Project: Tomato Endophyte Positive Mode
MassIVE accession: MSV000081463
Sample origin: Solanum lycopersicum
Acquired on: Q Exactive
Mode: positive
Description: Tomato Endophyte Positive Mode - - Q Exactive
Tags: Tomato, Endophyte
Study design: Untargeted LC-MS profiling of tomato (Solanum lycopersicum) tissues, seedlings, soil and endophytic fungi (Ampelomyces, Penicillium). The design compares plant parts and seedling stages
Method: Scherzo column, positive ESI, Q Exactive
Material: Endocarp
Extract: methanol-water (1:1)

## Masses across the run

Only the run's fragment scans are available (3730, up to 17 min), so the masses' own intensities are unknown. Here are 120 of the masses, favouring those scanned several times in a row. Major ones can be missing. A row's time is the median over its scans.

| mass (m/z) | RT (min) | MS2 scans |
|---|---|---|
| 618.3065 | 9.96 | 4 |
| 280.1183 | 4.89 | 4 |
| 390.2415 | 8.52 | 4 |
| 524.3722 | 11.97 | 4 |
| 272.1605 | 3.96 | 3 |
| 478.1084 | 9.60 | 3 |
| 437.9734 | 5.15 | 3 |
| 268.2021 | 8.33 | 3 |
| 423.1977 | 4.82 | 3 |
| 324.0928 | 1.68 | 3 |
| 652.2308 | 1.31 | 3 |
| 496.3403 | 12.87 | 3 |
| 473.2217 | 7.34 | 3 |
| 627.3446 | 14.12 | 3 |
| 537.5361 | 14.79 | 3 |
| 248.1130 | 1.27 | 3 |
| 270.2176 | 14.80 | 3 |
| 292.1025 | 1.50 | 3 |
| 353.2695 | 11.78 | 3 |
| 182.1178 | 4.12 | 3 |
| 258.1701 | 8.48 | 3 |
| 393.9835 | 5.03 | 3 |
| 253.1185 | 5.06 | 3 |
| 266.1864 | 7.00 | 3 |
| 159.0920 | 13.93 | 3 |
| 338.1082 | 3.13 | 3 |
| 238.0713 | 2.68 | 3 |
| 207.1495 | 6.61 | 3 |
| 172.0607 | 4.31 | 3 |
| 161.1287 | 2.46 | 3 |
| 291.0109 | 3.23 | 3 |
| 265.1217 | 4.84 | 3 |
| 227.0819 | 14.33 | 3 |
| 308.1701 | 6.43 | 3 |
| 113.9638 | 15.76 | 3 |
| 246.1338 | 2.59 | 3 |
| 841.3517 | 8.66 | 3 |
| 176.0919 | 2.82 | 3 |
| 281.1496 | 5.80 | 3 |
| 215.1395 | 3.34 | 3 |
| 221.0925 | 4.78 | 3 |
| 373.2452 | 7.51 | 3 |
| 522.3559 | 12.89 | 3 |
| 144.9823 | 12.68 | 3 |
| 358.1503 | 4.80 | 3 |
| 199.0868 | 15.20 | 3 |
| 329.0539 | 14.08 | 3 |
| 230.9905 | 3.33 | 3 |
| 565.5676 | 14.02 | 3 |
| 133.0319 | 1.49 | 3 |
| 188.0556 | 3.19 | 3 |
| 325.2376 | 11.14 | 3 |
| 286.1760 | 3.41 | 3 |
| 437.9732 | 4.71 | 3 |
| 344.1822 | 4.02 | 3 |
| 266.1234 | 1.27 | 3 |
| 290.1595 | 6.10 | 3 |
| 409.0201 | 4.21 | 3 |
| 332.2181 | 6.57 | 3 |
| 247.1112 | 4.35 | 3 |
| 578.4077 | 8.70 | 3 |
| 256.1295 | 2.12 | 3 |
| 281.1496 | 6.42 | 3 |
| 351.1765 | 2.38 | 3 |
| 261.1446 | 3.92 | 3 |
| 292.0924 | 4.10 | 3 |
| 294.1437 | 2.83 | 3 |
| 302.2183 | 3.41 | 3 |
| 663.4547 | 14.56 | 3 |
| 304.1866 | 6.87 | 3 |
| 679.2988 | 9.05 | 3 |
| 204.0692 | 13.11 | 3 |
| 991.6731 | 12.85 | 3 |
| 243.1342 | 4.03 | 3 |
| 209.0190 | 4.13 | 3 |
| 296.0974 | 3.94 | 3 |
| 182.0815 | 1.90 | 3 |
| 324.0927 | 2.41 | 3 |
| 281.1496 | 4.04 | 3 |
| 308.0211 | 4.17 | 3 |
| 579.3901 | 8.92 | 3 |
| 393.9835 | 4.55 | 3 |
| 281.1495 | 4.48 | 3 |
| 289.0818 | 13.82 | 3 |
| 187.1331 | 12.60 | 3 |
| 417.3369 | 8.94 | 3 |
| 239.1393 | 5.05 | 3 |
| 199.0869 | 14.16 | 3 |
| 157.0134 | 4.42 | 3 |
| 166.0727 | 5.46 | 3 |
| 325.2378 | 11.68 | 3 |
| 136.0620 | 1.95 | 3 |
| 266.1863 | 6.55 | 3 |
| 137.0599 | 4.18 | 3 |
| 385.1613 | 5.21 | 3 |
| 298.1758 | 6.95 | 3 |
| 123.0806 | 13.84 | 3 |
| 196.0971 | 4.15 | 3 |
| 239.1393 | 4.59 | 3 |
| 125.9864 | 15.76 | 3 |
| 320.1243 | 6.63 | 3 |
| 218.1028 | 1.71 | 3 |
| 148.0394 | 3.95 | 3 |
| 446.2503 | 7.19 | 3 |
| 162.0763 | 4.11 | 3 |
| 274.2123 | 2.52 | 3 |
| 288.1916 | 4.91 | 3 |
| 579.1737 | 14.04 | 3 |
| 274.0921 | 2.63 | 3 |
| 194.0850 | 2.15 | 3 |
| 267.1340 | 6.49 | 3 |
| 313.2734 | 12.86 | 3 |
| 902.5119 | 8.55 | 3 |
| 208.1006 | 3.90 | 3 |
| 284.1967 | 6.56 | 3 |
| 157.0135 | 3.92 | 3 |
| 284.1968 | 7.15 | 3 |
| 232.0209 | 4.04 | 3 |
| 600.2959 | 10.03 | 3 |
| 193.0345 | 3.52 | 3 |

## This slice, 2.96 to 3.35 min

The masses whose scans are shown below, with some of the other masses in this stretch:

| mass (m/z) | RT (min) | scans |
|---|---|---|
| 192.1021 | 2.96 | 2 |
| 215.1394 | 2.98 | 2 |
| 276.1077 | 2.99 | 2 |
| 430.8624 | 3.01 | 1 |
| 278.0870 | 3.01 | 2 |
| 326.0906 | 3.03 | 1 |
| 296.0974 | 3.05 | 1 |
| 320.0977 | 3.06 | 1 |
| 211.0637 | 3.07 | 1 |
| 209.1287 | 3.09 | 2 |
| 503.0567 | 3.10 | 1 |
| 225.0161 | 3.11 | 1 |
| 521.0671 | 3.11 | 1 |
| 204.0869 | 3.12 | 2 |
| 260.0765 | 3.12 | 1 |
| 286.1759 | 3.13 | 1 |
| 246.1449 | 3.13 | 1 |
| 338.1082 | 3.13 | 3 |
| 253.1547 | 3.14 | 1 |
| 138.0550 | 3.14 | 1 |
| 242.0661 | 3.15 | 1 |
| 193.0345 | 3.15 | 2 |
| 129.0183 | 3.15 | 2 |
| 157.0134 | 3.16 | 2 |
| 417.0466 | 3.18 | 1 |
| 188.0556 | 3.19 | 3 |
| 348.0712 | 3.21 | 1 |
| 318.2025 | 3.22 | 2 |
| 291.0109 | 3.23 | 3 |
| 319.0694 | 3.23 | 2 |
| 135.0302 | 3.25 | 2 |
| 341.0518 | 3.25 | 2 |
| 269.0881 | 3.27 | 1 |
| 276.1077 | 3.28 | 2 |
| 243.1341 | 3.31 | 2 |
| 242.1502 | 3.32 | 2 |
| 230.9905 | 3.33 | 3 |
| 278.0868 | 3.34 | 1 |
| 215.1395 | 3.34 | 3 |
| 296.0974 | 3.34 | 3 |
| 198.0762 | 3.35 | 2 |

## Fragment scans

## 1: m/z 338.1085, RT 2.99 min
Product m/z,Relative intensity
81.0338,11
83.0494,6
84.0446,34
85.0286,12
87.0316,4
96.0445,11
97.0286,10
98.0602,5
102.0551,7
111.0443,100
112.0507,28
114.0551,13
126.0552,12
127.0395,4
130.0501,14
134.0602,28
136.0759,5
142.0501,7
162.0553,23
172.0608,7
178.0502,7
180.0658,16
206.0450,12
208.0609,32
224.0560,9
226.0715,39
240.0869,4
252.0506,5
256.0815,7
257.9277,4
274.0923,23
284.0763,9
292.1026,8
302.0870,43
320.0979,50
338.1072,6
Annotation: The ion is C12H20NO10+. Confidence 1.00.
Peaks: 338.1072 C12H20NO10+ precursor; 320.0979 C12H18NO9+ (H2O lost); 302.0870 C12H16NO8+ (2 H2O lost); 292.1026 C11H18NO8+ (CH2O2 lost); 284.0763 C12H14NO7+ (3 H2O lost); 274.0923 C11H16NO7+ (CH2O2 + H2O lost); 256.0815 C11H14NO6+; 252.0506 C11H10NO6+; 226.0715 C10H12NO5+; 224.0560 C10H10NO5+; 208.0609 C10H10NO4+; 206.0450 C10H8NO4+; 180.0658 C9H10NO3+; 178.0502 C9H8NO3+; 172.0608 C7H10NO4+ (C5H10O6 lost); 162.0553 C9H8NO2+; 142.0501 C6H8NO3+ (C6H12O7 lost); 136.0759 C8H10NO+; 134.0602 C8H8NO+; 130.0501 C5H8NO3+; 126.0552 C6H8NO2+; 114.0551 C5H8NO2+; 111.0443 C6H7O2+; 102.0551 C4H8NO2+; 98.0602 C5H8NO+; 97.0286 C5H5O2+; 96.0445 C5H6NO+; 85.0286 C4H5O2+; 84.0446 C4H6NO+; 83.0494 C5H7O+; 81.0338 C5H5O+

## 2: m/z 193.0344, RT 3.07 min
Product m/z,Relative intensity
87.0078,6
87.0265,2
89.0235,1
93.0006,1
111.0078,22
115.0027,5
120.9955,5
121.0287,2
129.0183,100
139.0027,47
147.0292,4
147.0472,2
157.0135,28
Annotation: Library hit: Citric acid; C6H8O7; [M+H]+; O=C(O)CC(O)(CC(=O)O)C(=O)O.
Peaks: 157.0135 C6H5O5+ (2 H2O lost); 147.0292 C5H7O5+ (CH2O2 lost); 129.0183 C5H5O4+ (CH2O2 + H2O lost); 115.0027 C4H3O4+ (C2H6O3 lost); 111.0078 C5H3O3+; 87.0078 C3H3O3+ (C3H6O4 lost)

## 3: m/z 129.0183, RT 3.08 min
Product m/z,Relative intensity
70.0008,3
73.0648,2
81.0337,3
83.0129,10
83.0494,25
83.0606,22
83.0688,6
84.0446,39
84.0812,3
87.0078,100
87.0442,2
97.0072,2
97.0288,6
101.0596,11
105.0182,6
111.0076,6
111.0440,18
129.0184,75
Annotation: Tentative composition C5H5O4+. Possibly formed in the source.

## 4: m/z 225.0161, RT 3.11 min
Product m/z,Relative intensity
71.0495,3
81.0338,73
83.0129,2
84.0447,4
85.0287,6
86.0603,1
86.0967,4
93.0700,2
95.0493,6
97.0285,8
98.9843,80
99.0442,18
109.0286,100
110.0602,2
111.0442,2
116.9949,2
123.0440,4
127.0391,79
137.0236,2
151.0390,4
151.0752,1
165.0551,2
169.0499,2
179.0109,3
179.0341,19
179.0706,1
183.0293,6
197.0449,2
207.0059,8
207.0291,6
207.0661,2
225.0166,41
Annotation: The ion is C6H10O7P+. Confidence 0.96.
Ranked candidates: O=P1(O)OCC2OC(O)C(O)C(O)C2O1 as [M+H-H2O]+, p=0.06; O=C1C=CC(C(O)COP(=O)(O)O)O1 as [M+H]+, p=0.04; O=C1COP(=O)(O)OCC(O)C(O)C1O as [M+H-H2O]+, p=0.04; not listed, p=0.86
Peaks: 225.0166 C6H10O7P+ precursor; 207.0059 C6H8O6P+ (H2O lost); 127.0391 C6H7O3+ (H3PO4 lost); 109.0286 C6H5O2+; 99.0442 C5H7O2+ (CH3O5P lost); 98.9843 H4O4P+ (C6H6O3 lost); 97.0285 C5H5O2+ (CH5O5P lost); 95.0493 C6H7O+ (H3O6P lost); 85.0287 C4H5O2+ (C2H5O5P lost); 81.0338 C5H5O+ (CH5O6P lost)

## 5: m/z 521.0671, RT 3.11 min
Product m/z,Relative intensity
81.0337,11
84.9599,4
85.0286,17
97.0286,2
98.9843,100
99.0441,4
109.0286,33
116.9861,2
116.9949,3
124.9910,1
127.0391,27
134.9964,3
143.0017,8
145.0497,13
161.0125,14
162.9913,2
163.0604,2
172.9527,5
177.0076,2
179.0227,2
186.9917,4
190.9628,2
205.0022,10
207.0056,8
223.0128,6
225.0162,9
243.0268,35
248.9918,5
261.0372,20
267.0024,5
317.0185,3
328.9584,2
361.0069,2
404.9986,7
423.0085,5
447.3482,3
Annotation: The ion is C12H27O18P2+. Confidence 0.99. Likely class: Organooxygen compounds.
Peaks: 423.0085 C10H17O14P2+; 404.9986 C10H15O13P2+; 267.0024 C4H13O9P2+; 261.0372 C6H14O9P+; 248.9918 C4H11O8P2+; 243.0268 C6H12O8P+; 225.0162 C6H10O7P+; 223.0128 C3H13O7P2+; 207.0056 C6H8O6P+; 205.0022 C3H11O6P2+; 161.0125 C2H11O4P2+; 145.0497 C6H9O4+; 143.0017 C2H9O3P2+; 127.0391 C6H7O3+; 109.0286 C6H5O2+; 99.0441 C5H7O2+; 98.9843 H4O4P+; 85.0286 C4H5O2+; 81.0337 C5H5O+

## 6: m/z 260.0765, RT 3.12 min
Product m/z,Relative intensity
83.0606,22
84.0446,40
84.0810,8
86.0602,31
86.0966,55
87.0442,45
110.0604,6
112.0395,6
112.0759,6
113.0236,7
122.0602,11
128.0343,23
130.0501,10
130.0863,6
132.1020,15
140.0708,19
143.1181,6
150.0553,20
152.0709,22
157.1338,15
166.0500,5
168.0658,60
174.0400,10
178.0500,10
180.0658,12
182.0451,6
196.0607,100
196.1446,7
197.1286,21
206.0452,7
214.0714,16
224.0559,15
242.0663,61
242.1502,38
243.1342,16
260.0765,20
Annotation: The ion is C10H14NO7+. Confidence 1.00.
Peaks: 260.0765 C10H14NO7+ precursor; 242.0663 C10H12NO6+ (H2O lost); 224.0559 C10H10NO5+ (2 H2O lost); 214.0714 C9H12NO5+ (CH2O2 lost); 206.0452 C10H8NO4+ (3 H2O lost); 196.0607 C9H10NO4+ (CH2O2 + H2O lost); 182.0451 C8H8NO4+ (C2H6O3 lost); 180.0658 C9H10NO3+ (CH4O4 lost); 178.0500 C9H8NO3+; 174.0400 C6H8NO5+ (C4H6O2 lost); 168.0658 C8H10NO3+ (C2H4O4 lost); 166.0500 C8H8NO3+ (C2H6O4 lost); 152.0709 C8H10NO2+ (C2H4O5 lost); 150.0553 C8H8NO2+ (C2H6O5 lost); 140.0708 C7H10NO2+ (C3H4O5 lost); 130.0863 C6H12NO2+ (C4H2O5 lost); 130.0501 C5H8NO3+ (C5H6O4 lost); 128.0343 C5H6NO3+ (C5H8O4 lost); 122.0602 C7H8NO+ (C3H6O6 lost); 113.0236 C5H5O3+ (C5H9NO4 lost); 112.0759 C6H10NO+ (C4H4O6 lost); 112.0395 C5H6NO2+ (C5H8O5 lost); 110.0604 C6H8NO+ (C4H6O6 lost); 87.0442 C4H7O2+ (C6H7NO5 lost); 86.0602 C4H8NO+ (C6H6O6 lost); 84.0810 C5H10N+ (C5H4O7 lost); 84.0446 C4H6NO+ (C6H8O6 lost)

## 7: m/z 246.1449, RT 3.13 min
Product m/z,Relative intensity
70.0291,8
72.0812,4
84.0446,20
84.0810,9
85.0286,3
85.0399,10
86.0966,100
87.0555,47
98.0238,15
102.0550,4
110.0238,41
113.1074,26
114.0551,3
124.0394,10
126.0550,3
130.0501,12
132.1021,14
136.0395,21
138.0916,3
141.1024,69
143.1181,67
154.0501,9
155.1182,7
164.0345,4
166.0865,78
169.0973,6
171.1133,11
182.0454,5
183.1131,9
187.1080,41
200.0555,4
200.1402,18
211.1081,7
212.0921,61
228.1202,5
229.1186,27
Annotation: Likely formula C10H19N3O4 ([M+H]+, ion C10H20N3O4+). Confidence 0.96. Likely class: Carboxylic acids and derivatives.
Peaks: 229.1186 C10H17N2O4+ (NH3 lost); 211.1081 C10H15N2O3+ (H2O + NH3 lost); 200.1402 C9H18N3O2+ (CH2O2 lost); 187.1080 C8H15N2O3+ (C2H5NO lost); 183.1131 C9H15N2O2+ (CH5NO2 lost); 171.1133 C8H15N2O2+ (C2H5NO2 lost); 169.0973 C8H13N2O2+ (C2H7NO2 lost); 166.0865 C9H12NO2+; 155.1182 C8H15N2O+ (C2H5NO3 lost); 154.0501 C7H8NO3+; 143.1181 C7H15N2O+ (C3H5NO3 lost); 141.1024 C7H13N2O+ (C3H7NO3 lost); 136.0395 C7H6NO2+; 132.1021 C6H14NO2+ (C4H6N2O2 lost); 130.0501 C5H8NO3+ (C5H12N2O lost); 124.0394 C6H6NO2+; 113.1074 C6H13N2+ (C4H7NO4 lost); 110.0238 C5H4NO2+; 102.0550 C4H8NO2+ (C6H12N2O2 lost); 98.0238 C4H4NO2+ (C6H16N2O2 lost); 87.0555 C3H7N2O+ (C7H13NO3 lost); 86.0966 C5H12N+ (C5H8N2O4 lost); 85.0399 C3H5N2O+ (C7H15NO3 lost); 84.0810 C5H10N+ (C5H10N2O4 lost); 84.0446 C4H6NO+ (C6H14N2O3 lost); 72.0812 C4H10N+ (C6H10N2O4 lost); 70.0291 C3H4NO+ (C7H16N2O3 lost)

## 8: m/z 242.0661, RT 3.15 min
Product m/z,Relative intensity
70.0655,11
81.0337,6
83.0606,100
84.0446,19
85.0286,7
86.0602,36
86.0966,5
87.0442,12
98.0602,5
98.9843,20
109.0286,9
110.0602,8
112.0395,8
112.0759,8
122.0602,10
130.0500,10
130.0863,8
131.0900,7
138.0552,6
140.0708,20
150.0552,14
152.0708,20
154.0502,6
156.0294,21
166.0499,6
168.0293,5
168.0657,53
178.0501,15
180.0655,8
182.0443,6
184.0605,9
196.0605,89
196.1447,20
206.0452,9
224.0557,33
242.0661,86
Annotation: The ion is C10H12NO6+. Confidence 1.00.
Peaks: 242.0661 C10H12NO6+ precursor; 224.0557 C10H10NO5+ (H2O lost); 206.0452 C10H8NO4+ (2 H2O lost); 196.0605 C9H10NO4+ (CH2O2 lost); 184.0605 C8H10NO4+ (C2H2O2 lost); 182.0443 C8H8NO4+ (C2H4O2 lost); 180.0655 C9H10NO3+ (CH2O3 lost); 178.0501 C9H8NO3+ (CH2O2 + H2O lost); 168.0657 C8H10NO3+ (C2H2O3 lost); 168.0293 C7H6NO4+ (C3H6O2 lost); 166.0499 C8H8NO3+ (C2H4O3 lost); 156.0294 C6H6NO4+ (C4H6O2 lost); 154.0502 C7H8NO3+ (C3H4O3 lost); 152.0708 C8H10NO2+ (C2H2O4 lost); 150.0552 C8H8NO2+ (C2H4O4 lost); 140.0708 C7H10NO2+ (C3H2O4 lost); 138.0552 C7H8NO2+ (C3H4O4 lost); 130.0500 C5H8NO3+ (C5H4O3 lost); 122.0602 C7H8NO+ (C3H4O5 lost); 112.0759 C6H10NO+ (C4H2O5 lost); 112.0395 C5H6NO2+ (C5H6O4 lost); 110.0602 C6H8NO+ (C4H4O5 lost); 109.0286 C6H5O2+ (C4H7NO4 lost); 98.0602 C5H8NO+ (C5H4O5 lost); 87.0442 C4H7O2+ (C6H5NO4 lost); 86.0602 C4H8NO+ (C6H4O5 lost); 85.0286 C4H5O2+ (C6H7NO4 lost); 84.0446 C4H6NO+ (C6H6O5 lost); 81.0337 C5H5O+ (C5H7NO5 lost); 70.0655 C4H8N+ (C6H4O6 lost)

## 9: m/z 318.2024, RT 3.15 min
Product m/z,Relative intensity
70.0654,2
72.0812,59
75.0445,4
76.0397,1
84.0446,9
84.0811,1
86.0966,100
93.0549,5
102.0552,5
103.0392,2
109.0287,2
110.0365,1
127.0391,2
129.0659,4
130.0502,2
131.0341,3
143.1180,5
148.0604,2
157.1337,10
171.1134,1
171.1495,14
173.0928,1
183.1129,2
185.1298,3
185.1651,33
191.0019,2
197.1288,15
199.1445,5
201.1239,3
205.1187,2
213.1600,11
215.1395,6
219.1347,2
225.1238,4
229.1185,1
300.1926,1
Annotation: Likely formula C14H27N3O5 ([M+H]+, ion C14H28N3O5+). Confidence 0.95. Likely class: Polypeptides.
Ranked candidates for C14H27N3O5 [M+H]+: Val-Ile-Ser, CCC(C)C(NC(=O)C(N)C(C)C)C(=O)NC(CO)C(=O)O, p=0.13; Val-Leu-Ser, CC(C)CC(NC(=O)C(N)C(C)C)C(=O)NC(CO)C(=O)O, p=0.06; Ile-Val-Ser, CCC(C)C(N)C(=O)NC(C(=O)NC(CO)C(=O)O)C(C)C, p=0.06; Leu-Val-Ser, CC(C)CC(N)C(=O)NC(C(=O)NC(CO)C(=O)O)C(C)C, p=0.03; not listed, p=0.72
Peaks: 225.1238 C11H17N2O3+; 215.1395 C10H19N2O3+ (C4H9NO2 lost); 213.1600 C11H21N2O2+ (C3H7NO3 lost); 199.1445 C10H19N2O2+ (C4H9NO3 lost); 197.1288 C10H17N2O2+ (C4H11NO3 lost); 185.1651 C10H21N2O+ (C4H7NO4 lost); 171.1495 C9H19N2O+ (C5H9NO4 lost); 157.1337 C8H17N2O+ (C6H11NO4 lost); 143.1180 C7H15N2O+ (C7H13NO4 lost); 129.0659 C5H9N2O2+ (C9H19NO3 lost); 102.0552 C4H8NO2+; 93.0549 C3H9O3+; 86.0966 C5H12N+; 84.0446 C4H6NO+; 72.0812 C4H10N+

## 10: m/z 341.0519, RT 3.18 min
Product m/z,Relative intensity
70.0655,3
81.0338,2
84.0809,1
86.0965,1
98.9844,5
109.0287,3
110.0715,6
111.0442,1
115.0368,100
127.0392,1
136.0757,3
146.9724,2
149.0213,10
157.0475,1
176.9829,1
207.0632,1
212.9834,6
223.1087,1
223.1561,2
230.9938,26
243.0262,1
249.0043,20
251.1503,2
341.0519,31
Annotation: [M+Na]+ of C9H18O10S; a weak lead is O=S(=O)(O)CC1OC(OCC(O)CO)C(O)C(O)C1O or something close to it. Confidence 0.70. Likely class: Glycerolipids.
Peaks: 341.0519 C9H18NaO10S+ precursor; 249.0043 C6H10NaO7S+ (C3H8O3 lost); 115.0368 C3H8NaO3+

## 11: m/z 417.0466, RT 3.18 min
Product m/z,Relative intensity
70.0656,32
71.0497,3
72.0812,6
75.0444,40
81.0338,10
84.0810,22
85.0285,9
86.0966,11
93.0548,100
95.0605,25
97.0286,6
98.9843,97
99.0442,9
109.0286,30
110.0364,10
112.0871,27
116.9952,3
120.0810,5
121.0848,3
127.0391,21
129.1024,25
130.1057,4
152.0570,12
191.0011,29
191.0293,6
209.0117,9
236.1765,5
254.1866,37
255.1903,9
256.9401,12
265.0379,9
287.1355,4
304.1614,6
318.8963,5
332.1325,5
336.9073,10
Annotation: Low-mass fragments fit 129.1024 C6H13N2O+, 127.0391 C6H7O3+, 112.0871 C5H10N3+, 109.0286 C6H5O2+, 99.0442 C5H7O2+, 97.0286 C5H5O2+, 95.0605 C5H7N2+, 93.0548 C3H9O3+, 86.0966 C5H12N+, 85.0285 C4H5O2+, 84.0810 C5H10N+, 81.0338 C5H5O+, 75.0444 C3H7O2+, 72.0812 C4H10N+, 70.0656 C4H8N+. Possible markers: 84.0810 (lysine or pipecolate immonium), 70.0656 (proline immonium). Formula: undetermined. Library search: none.

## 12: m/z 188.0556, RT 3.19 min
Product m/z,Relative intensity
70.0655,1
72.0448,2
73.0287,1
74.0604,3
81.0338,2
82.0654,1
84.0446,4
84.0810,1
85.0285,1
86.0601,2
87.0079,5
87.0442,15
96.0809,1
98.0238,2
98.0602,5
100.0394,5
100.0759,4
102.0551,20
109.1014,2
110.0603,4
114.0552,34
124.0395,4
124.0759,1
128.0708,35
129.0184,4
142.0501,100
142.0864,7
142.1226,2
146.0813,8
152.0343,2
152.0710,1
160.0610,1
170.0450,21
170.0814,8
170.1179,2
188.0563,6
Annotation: The ion is C7H10NO5+. Confidence 0.99.
Ranked candidates for C7H9NO5 [M+H]+: Macpca, O=C(O)CC(=O)NC1(C(=O)O)CC1, p=0.22; not listed, p=0.78
Peaks: 188.0563 C7H10NO5+ precursor; 170.0450 C7H8NO4+ (H2O lost); 142.0501 C6H8NO3+ (CH2O2 lost); 129.0184 C5H5O4+ (C2H5NO lost); 114.0552 C5H8NO2+ (C2H2O3 lost); 102.0551 C4H8NO2+ (C3H2O3 lost); 100.0394 C4H6NO2+ (C3H4O3 lost); 98.0602 C5H8NO+ (C2H2O4 lost); 87.0442 C4H7O2+ (C3H3NO3 lost); 87.0079 C3H3O3+ (C4H7NO2 lost); 84.0446 C4H6NO+ (C3H4O4 lost)

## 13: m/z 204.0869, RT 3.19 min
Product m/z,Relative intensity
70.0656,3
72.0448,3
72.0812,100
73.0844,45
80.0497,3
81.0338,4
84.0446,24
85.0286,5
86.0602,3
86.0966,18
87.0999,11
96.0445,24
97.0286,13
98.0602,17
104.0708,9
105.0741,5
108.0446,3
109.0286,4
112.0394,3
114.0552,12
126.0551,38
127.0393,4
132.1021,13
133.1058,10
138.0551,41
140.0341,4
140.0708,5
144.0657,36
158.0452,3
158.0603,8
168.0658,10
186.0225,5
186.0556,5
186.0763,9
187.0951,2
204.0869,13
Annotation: [M+H-H2O]+ of C8H15NO6; a weak lead is N-acetylglucosamine, CC(=O)NC1C(O)OC(CO)C(O)C1O or something close to it. Confidence 0.66.
Ranked candidates: N-acetylglucosamine, CC(=O)NC1C(O)OC(CO)C(O)C1O as [M+H-H2O]+, p=0.37; CC(=O)NC1C2OCC(O2)C(O)C1O as [M+H]+, p=0.08; N-Acetyl-D-Mannosamine, CC(=O)NC(C=O)C(O)C(O)C(O)CO as [M+H-H2O]+, p=0.05; CC(=O)NC1C(O)C(O)OC(CO)C1O as [M+H-H2O]+, p=0.05; not listed, p=0.45
Peaks: 204.0869 C8H14NO5+ precursor; 186.0763 C8H12NO4+ (H2O lost); 168.0658 C8H10NO3+ (2 H2O lost); 144.0657 C6H10NO3+ (C2H4O2 lost); 140.0708 C7H10NO2+ (CH2O2 + H2O lost); 138.0551 C7H8NO2+; 132.1021 C6H14NO2+ (C2O3 lost); 126.0551 C6H8NO2+ (C2H6O3 lost); 114.0552 C5H8NO2+ (C3H6O3 lost); 104.0708 C4H10NO2+ (C4H4O3 lost); 98.0602 C5H8NO+ (C3H6O4 lost); 97.0286 C5H5O2+ (C3H9NO3 lost); 96.0445 C5H6NO+ (C3H8O4 lost); 86.0966 C5H12N+ (C3H2O5 lost); 85.0286 C4H5O2+ (C4H9NO3 lost); 84.0446 C4H6NO+ (C4H8O4 lost); 81.0338 C5H5O+ (C3H9NO4 lost); 72.0812 C4H10N+ (C4H4O5 lost)

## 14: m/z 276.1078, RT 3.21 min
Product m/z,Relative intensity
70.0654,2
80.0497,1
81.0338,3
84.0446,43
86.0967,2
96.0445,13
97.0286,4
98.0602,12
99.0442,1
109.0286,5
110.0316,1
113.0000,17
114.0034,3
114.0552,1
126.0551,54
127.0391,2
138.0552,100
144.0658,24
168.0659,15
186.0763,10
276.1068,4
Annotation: [M+H-H2O]+ of C11H19NO8; best candidate, uncertain: N-Acetylmuramic Acid, CC(=O)NC1C(O)OC(CO)C(O)C1OC(C)C(=O)O. Confidence 0.66.
Ranked candidates: N-Acetylmuramic Acid, CC(=O)NC1C(O)OC(CO)C(O)C1OC(C)C(=O)O as [M+H-H2O]+, p=0.66; CC(O)=NC1C2OCC(O2)C(O)C1OC(C)C(=O)O as [M+H]+, p=0.13; not listed, p=0.21
Peaks: 276.1068 C11H18NO7+ precursor; 186.0763 C8H12NO4+ (C3H6O3 lost); 168.0659 C8H10NO3+ (C3H8O4 lost); 144.0658 C6H10NO3+ (C5H8O4 lost); 138.0552 C7H8NO2+ (C4H10O5 lost); 126.0551 C6H8NO2+ (C5H10O5 lost); 109.0286 C6H5O2+ (C5H13NO5 lost); 98.0602 C5H8NO+ (C6H10O6 lost); 96.0445 C5H6NO+ (C6H12O6 lost); 84.0446 C4H6NO+ (C7H12O6 lost)

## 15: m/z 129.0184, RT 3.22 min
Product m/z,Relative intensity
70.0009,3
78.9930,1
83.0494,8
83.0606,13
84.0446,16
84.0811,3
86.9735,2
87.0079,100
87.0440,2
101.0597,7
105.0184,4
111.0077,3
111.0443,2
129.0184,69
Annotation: Tentative composition C5H5O4+. Confidence 0.79.
Ranked candidates: 2-methylidene-1,3-dioxane-4,6-dione, C=C1OC(=O)CC(=O)O1 as [M+H]+, p=0.05; Acetonedicarboxylic acid, O=C(O)CC(=O)CC(=O)O as [M+H-H2O]+, p=0.05; 3-acetyloxy-3-oxopropanoic acid, CC(=O)OC(=O)CC(=O)O as [M+H-H2O]+, p=0.04; 1,4-dioxepine-5,7-dione, O=C1CC(=O)OC=CO1 as [M+H]+, p=0.03; not listed, p=0.83
Peaks: 129.0184 C5H5O4+ precursor; 87.0079 C3H3O3+ (C2H2O lost)

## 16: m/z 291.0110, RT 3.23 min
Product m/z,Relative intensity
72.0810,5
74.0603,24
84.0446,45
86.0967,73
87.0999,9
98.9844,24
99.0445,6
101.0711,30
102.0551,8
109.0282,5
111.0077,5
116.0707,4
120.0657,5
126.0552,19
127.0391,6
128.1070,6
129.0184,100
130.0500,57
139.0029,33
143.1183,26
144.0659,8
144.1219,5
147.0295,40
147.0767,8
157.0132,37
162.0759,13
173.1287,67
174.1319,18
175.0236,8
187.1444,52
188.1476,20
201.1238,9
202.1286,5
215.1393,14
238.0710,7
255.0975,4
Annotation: Low-mass fragments fit 130.0500 C5H8NO3+, 86.0967 C5H12N+, 84.0446 C4H6NO+, 74.0603 C3H8NO+. Possible markers: 86.0967 (leucine or isoleucine immonium), 84.0446 (glutamate or glutamine fragment). Formula: undetermined. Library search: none.

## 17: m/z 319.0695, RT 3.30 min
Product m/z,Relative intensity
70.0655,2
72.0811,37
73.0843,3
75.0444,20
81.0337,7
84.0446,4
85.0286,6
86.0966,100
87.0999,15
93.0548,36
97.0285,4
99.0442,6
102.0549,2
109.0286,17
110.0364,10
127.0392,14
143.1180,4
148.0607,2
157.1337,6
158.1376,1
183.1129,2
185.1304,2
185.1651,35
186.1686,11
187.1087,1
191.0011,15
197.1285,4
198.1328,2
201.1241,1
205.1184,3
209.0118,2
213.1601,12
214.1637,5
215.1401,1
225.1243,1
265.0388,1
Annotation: Comes out with scan 10, and together they fit one molecule, C9H18O10S, as [M+Na]+ there and [M+H]+ here. Without that clue: Low-mass fragments fit 127.0392 C6H7O3+, 109.0286 C6H5O2+, 99.0442 C5H7O2+, 93.0548 C3H9O3+, 86.0966 C5H12N+, 85.0286 C4H5O2+, 81.0337 C5H5O+, 75.0444 C3H7O2+, 72.0811 C4H10N+. Possible markers: 86.0966 (leucine or isoleucine immonium). Ranked ion formulas (unconfirmed): C11H16N2O7P+ 0.13; C12H16ClN2O6+ 0.09. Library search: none.

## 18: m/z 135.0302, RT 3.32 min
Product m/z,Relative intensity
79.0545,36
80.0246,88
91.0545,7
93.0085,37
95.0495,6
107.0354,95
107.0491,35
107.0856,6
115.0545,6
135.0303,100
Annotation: Likely formula C5H2N4O ([M+H]+, ion C5H3N4O+). Confidence 0.86.
Ranked candidates for C5H2N4O [M+H]+: 6-oxopurine, O=C1N=CN=C2N=CN=C12, p=0.19; imidazo[4,5-b]pyrazin-5-one, O=C1C=NC2=NC=NC2=N1, p=0.05; imidazo[4,5-c]pyridazin-4-one, O=C1C=NN=C2N=CN=C12, p=0.05; pyrazolo[3,4-b]pyrazin-5-one, O=C1C=NC2=NN=CC2=N1, p=0.04; not listed, p=0.67
Peaks: 135.0303 C5H3N4O+ precursor; 107.0354 C4H3N4+ (CO lost); 93.0085 C4HN2O+ (CH2N2 lost); 80.0246 C3H2N3+ (C2HNO lost)

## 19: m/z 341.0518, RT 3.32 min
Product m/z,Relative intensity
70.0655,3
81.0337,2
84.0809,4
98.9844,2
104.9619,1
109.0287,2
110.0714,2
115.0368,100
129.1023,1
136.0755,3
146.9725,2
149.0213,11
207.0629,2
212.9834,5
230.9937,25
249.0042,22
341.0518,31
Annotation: [M+Na]+ of C9H18O10S; probably O=S(=O)(O)CC1OC(OCC(O)CO)C(O)C(O)C1O or a near isomer. Confidence 0.70. Likely class: Glycerolipids.
Peaks: 341.0518 C9H18NaO10S+ precursor; 249.0042 C6H10NaO7S+ (C3H8O3 lost); 115.0368 C3H8NaO3+

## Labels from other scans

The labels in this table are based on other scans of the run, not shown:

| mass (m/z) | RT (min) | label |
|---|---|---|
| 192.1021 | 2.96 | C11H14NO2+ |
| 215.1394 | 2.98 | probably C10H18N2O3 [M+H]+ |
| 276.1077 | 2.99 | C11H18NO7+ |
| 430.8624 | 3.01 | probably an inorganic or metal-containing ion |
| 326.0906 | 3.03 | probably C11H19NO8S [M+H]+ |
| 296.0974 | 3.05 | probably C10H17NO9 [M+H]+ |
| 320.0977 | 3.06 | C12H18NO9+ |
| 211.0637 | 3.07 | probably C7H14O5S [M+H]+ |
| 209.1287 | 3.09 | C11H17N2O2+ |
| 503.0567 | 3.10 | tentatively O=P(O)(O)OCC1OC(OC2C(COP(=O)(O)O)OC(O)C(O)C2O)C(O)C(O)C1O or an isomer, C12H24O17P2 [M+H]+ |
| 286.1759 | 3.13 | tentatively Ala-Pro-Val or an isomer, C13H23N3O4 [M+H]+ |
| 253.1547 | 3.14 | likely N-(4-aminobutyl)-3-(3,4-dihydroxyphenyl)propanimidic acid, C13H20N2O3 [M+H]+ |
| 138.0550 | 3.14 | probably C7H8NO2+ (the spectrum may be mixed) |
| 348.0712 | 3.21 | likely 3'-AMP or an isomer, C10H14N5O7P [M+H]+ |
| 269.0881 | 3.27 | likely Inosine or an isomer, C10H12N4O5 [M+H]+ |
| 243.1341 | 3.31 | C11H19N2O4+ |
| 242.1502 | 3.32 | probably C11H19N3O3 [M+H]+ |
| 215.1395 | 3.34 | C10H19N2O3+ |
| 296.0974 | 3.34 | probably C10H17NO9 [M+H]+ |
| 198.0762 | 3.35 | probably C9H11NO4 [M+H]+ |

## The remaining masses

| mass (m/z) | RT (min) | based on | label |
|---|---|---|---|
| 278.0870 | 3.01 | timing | probably [M+H-H2O]+ of the molecule that gives 296.0974 (C10H17NO9) |
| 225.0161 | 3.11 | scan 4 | C6H10O7P+ |
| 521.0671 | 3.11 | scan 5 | C12H27O18P2+ |
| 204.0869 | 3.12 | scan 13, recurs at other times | tentatively N-acetylglucosamine or an isomer, C8H15NO6 [M+H-H2O]+ (perhaps background, or a peak's tail) |
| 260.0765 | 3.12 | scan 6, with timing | probably [M+H-2H2O]+ of the molecule that gives 296.0974 (C10H17NO9) |
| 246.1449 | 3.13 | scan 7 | probably C10H19N3O4 [M+H]+ |
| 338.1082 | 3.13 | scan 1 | C12H20NO10+ |
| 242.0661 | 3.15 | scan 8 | C10H12NO6+ |
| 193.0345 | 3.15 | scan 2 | putatively Citric acid, C6H8O7 [M+H]+ |
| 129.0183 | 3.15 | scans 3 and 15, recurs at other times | tentatively C5H5O4+ (perhaps background, or a peak's tail) |
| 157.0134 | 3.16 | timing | probably [M+H-2H2O]+ of the molecule that gives 193.0345 (putatively Citric acid) |
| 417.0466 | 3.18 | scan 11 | unknown |
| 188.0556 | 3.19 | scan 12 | C7H10NO5+ |
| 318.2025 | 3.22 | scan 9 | probably C14H27N3O5 [M+H]+ |
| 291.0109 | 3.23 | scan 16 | unknown |
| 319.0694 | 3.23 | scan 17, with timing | probably [M+H]+ of the molecule that gives 341.0518 (likely O=S(=O)(O)CC1OC(OCC(O)CO)C(O)C(O)C1O or an isomer) |
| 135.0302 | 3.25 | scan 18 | probably C5H2N4O [M+H]+ |
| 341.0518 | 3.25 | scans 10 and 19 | likely O=S(=O)(O)CC1OC(OCC(O)CO)C(O)C(O)C1O or an isomer, C9H18O10S [M+Na]+ |
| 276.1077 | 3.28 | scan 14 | tentatively N-Acetylmuramic Acid, C11H19NO8 [M+H-H2O]+ |
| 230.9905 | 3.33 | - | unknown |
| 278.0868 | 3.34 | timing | probably [M+H-H2O]+ of the molecule that gives 296.0974 (C10H17NO9) |

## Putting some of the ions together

- At 3.05 min, 3 masses probably come from one molecule, C10H17NO9: 296.0974 [M+H]+, 278.0870 [M+H-H2O]+ and 260.0765 [M+H-2H2O]+.
- At 3.15 min, 2 masses probably come from one molecule, putatively Citric acid (C6H8O7): 193.0345 [M+H]+ and 157.0134 [M+H-2H2O]+.
- At 3.25 min, 2 masses probably come from one molecule, likely O=S(=O)(O)CC1OC(OCC(O)CO)C(O)C(O)C1O or an isomer (C9H18O10S): 341.0518 [M+Na]+ and 319.0694 [M+H]+.
- At 3.34 min, 2 masses probably come from one molecule, C10H17NO9: 296.0974 [M+H]+ and 278.0868 [M+H-H2O]+.